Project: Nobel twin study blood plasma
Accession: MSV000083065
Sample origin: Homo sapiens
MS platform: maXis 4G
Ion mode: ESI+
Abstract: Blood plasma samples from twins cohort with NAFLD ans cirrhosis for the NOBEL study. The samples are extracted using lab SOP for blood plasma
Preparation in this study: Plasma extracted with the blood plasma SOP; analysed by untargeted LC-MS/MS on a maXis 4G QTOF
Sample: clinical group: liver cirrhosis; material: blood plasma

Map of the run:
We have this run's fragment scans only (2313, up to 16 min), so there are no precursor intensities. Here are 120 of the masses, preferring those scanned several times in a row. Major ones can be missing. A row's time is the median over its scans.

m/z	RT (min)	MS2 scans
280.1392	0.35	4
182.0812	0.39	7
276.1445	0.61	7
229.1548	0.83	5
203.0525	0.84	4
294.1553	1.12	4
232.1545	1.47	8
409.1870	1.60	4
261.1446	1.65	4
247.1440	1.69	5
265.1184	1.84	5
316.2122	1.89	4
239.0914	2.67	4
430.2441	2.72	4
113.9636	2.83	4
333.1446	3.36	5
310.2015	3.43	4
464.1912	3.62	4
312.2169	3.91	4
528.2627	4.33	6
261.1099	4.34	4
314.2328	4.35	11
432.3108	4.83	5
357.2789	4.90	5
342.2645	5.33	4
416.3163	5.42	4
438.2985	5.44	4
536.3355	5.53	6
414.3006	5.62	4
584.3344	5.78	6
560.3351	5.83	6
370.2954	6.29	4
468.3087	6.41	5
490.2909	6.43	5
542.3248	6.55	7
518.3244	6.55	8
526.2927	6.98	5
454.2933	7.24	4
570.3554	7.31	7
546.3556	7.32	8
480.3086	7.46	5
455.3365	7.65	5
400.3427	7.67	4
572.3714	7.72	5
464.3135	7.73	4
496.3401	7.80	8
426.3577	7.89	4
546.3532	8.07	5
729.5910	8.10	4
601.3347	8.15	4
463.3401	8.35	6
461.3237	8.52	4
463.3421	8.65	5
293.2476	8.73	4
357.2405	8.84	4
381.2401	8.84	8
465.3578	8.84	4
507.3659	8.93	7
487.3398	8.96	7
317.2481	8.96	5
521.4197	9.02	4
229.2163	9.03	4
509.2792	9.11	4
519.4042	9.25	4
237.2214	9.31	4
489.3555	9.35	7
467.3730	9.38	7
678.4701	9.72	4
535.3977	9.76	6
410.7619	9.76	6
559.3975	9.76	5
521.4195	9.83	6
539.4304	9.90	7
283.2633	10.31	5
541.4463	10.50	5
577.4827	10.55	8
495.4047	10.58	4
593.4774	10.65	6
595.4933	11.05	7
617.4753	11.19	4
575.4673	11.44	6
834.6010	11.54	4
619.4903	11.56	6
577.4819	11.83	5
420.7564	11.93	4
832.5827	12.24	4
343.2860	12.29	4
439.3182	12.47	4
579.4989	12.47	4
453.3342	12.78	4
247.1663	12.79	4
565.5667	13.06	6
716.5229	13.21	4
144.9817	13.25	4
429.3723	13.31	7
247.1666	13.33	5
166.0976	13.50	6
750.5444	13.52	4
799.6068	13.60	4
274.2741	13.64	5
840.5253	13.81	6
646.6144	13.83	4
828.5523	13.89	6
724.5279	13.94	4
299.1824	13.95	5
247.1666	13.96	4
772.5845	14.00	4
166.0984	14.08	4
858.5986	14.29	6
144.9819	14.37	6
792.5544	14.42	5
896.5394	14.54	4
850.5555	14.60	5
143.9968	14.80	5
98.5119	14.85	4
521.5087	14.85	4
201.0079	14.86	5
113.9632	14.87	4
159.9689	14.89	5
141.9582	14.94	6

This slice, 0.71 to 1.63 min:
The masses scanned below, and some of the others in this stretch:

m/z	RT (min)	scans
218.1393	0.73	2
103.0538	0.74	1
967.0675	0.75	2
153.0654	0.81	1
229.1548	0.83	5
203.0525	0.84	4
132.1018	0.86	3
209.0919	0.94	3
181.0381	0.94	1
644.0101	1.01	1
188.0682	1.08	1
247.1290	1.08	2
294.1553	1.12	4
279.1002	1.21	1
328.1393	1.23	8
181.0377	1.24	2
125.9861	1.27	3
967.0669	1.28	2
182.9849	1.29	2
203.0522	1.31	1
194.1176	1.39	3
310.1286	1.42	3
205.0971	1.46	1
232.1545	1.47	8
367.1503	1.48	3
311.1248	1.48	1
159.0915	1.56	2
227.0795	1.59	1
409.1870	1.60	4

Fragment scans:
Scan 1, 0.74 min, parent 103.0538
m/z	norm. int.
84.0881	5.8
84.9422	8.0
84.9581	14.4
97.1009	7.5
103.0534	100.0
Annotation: Best ion formula, uncertain: C8H7+. A better scan would help confirm this.

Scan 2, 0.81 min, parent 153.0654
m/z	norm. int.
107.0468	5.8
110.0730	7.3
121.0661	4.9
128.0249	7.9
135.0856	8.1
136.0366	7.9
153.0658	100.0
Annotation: Composition C7H9N2O2+; not identified further. A better scan would help confirm this.

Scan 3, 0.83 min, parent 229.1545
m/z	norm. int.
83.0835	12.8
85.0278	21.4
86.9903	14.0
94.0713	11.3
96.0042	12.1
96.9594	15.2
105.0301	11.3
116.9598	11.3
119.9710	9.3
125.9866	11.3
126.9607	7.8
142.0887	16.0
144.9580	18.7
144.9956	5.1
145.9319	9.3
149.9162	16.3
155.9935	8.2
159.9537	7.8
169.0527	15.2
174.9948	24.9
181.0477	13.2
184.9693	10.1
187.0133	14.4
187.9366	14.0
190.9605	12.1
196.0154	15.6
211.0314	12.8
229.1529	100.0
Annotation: Composition C11H21N2O3+; not identified further. A better scan would help confirm this. Much of the strong signal is not assigned to this ion.

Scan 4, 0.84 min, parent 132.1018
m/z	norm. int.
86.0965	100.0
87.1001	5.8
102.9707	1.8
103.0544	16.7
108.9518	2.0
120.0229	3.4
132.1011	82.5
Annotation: Tentatively Leucine, CC(C)CC(N)C(=O)O or a related isomer (C6H13NO2, [M+H]+). A better scan would help confirm this.
Peak formulas, by exact mass: 86.0965: C5H12N+ loss of CH2O2; 132.1011: C6H14NO2+ (precursor)

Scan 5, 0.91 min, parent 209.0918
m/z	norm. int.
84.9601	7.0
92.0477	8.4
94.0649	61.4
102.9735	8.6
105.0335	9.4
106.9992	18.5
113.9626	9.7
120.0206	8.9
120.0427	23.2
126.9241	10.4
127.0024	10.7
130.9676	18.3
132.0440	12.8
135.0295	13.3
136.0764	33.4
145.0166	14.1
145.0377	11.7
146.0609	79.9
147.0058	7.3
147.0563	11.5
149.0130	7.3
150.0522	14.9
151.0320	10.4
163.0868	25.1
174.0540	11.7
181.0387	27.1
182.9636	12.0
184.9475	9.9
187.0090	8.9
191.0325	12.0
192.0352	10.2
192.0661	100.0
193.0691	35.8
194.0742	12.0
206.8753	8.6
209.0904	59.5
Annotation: C10H13N2O3+; most likely C10H12N2O3 as [M+H]+. No structure assigned.

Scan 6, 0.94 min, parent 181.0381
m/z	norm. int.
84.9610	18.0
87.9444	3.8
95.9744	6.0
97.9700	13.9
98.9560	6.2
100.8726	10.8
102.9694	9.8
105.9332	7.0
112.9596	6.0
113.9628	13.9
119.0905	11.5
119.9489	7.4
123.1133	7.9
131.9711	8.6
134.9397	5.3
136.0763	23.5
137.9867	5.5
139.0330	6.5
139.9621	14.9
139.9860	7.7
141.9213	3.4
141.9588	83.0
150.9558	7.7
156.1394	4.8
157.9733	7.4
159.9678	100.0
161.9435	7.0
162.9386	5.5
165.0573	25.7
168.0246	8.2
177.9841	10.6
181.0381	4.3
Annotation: Likely inorganic or metal-containing ion.

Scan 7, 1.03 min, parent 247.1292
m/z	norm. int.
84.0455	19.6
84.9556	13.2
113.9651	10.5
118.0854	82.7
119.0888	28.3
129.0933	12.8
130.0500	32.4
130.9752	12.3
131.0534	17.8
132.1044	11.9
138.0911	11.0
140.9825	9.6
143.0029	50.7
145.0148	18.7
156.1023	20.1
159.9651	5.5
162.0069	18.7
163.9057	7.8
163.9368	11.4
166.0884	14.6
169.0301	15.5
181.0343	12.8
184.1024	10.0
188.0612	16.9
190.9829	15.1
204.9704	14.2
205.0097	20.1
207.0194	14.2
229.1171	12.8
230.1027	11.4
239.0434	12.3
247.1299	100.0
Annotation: Losses from the precursor: NH3 to 230.1027, H2O to 229.1171, C5H7NO3 to 118.0854. By mass alone: 138.0911 C8H12NO+, 130.0500 C5H8NO3+. No confident formula. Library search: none.

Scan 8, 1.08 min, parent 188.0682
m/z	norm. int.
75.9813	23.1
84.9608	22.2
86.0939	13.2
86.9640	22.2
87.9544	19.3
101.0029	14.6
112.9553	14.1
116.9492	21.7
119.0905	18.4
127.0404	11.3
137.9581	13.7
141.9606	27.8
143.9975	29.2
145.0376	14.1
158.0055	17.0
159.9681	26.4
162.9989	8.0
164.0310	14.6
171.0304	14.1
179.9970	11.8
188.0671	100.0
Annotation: Composition C9H11NNaO2+; not identified further. This ion alone may not settle the call. Much of the strong signal is not assigned to this ion.

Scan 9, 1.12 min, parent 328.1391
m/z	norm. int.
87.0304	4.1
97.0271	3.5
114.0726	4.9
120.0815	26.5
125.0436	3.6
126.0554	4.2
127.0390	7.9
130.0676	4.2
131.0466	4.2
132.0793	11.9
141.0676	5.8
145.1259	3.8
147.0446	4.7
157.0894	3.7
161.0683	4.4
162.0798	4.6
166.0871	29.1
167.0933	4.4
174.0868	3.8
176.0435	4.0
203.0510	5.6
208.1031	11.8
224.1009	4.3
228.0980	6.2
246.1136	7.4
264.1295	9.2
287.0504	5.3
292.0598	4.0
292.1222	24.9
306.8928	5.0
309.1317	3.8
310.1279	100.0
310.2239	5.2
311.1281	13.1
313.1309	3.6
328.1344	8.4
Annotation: C15H22NO7+; most likely C15H21NO7 as [M+H]+. No structure assigned.

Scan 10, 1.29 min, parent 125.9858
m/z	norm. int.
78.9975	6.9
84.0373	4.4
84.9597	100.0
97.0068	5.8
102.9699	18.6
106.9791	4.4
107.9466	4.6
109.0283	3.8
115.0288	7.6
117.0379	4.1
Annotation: Likely inorganic or metal-containing ion.

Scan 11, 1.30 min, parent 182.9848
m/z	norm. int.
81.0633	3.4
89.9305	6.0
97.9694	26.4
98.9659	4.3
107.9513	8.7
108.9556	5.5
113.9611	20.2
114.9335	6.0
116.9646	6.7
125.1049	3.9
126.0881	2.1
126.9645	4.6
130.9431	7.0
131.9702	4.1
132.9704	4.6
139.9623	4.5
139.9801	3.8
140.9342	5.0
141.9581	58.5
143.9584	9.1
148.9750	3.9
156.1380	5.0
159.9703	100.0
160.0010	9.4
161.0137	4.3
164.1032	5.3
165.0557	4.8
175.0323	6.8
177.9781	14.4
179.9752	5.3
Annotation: Likely inorganic or metal-containing ion.

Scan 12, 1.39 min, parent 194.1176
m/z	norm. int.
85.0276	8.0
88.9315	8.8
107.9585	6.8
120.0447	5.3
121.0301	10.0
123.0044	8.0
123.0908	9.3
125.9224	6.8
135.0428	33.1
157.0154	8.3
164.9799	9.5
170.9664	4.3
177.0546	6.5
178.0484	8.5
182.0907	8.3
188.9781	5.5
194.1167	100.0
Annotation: C11H16NO2+; most likely C11H15NO2 as [M+H]+. No structure assigned.

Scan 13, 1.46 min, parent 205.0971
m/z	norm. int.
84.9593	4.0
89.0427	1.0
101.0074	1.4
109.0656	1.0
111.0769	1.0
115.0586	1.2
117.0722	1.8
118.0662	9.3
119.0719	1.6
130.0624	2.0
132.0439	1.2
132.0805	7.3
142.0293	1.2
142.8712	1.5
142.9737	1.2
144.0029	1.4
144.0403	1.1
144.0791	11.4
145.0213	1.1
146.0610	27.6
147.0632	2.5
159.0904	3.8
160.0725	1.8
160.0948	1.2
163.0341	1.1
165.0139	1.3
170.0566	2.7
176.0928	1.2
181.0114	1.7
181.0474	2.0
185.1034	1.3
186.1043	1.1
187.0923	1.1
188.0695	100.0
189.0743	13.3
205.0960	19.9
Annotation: C11H13N2O2+; most likely C11H12N2O2 as [M+H]+. No structure assigned. A better scan would help confirm this.
Possible structures for C11H12N2O2 [M+H]+ (probability): 0.21 Tryptophan, NC(Cc1c[nH]c2ccccc12)C(=O)O; 0.03 2-(1H-indol-3-ylmethylamino)acetic acid, O=C(O)CNCc1c[nH]c2ccccc12; 0.76 other
Peak formulas, by exact mass: 132.0805: C9H10N+ loss of C2H3NO2; 188.0695: C11H10NO2+ loss of NH3; 205.0960: C11H13N2O2+ (precursor)

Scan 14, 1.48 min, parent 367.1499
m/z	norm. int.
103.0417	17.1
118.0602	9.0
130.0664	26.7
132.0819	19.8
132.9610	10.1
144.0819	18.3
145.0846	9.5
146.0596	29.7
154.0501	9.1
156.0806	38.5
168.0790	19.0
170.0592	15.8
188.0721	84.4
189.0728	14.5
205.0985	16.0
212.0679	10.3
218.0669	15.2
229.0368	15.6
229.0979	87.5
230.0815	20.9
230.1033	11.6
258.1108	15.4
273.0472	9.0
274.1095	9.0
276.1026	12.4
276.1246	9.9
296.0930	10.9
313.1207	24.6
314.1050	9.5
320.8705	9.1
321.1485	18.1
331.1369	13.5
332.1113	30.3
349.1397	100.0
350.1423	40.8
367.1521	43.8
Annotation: Composition C17H23N2O7+; not identified further. A better scan would help confirm this.

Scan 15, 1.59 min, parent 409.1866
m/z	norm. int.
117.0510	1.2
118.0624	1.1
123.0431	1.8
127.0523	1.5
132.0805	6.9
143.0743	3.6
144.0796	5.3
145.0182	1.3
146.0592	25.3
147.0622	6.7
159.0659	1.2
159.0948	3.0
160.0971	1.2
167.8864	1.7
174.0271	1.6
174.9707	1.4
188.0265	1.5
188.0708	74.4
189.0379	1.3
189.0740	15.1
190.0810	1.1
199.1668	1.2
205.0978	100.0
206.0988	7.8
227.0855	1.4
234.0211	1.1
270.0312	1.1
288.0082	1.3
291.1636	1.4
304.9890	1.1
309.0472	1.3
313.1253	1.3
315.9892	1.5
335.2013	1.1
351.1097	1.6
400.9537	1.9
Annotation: Composition C22H25N4O4+; not identified further. A better scan would help confirm this.

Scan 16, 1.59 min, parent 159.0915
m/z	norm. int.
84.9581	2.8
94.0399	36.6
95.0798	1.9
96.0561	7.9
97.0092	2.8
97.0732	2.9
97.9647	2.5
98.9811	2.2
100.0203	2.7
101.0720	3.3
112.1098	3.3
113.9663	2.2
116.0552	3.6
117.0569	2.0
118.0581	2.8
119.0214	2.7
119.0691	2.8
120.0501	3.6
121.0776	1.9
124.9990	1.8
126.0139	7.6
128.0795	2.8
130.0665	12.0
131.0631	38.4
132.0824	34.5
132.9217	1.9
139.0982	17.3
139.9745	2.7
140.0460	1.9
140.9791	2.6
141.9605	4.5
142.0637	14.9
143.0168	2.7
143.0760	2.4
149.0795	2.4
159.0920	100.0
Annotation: Best ion formula, uncertain: C10H11N2+.

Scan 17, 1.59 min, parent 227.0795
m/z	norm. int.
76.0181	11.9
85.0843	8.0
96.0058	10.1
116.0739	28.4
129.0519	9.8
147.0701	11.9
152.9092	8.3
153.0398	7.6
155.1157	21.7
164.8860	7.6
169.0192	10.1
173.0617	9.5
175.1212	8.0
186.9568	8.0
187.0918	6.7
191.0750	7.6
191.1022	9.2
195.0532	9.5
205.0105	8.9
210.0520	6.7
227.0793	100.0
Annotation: Composition C11H12N2NaO2+; not identified further. This ion alone may not settle the call.

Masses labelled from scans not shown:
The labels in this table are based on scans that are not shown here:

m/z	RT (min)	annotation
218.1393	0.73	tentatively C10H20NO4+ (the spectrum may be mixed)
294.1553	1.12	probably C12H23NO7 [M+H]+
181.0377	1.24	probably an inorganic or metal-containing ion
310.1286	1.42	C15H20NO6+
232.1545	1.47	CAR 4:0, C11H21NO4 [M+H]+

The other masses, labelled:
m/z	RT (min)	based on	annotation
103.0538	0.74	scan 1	tentatively C8H7+
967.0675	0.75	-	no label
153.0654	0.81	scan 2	probably C7H9N2O2+
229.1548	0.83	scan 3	probably C11H21N2O3+ (the spectrum may be mixed)
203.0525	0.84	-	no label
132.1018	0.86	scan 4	tentatively Leucine or an isomer, C6H13NO2 [M+H]+
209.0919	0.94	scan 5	probably C10H12N2O3 [M+H]+
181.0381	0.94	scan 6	probably an inorganic or metal-containing ion
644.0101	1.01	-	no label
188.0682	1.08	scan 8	probably C9H11NNaO2+ (the spectrum may be mixed)
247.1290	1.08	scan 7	no label
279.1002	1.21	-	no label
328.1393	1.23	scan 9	probably C15H21NO7 [M+H]+
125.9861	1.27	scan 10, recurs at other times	probably an inorganic or metal-containing ion (perhaps background, or a peak's tail)
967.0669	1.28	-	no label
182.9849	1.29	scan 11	probably an inorganic or metal-containing ion
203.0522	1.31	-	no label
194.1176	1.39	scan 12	probably C11H15NO2 [M+H]+
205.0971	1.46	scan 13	probably C11H12N2O2 [M+H]+
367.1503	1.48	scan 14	probably C17H23N2O7+
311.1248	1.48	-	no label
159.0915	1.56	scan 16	tentatively C10H11N2+
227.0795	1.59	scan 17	probably C11H12N2NaO2+
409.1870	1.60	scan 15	probably C22H25N4O4+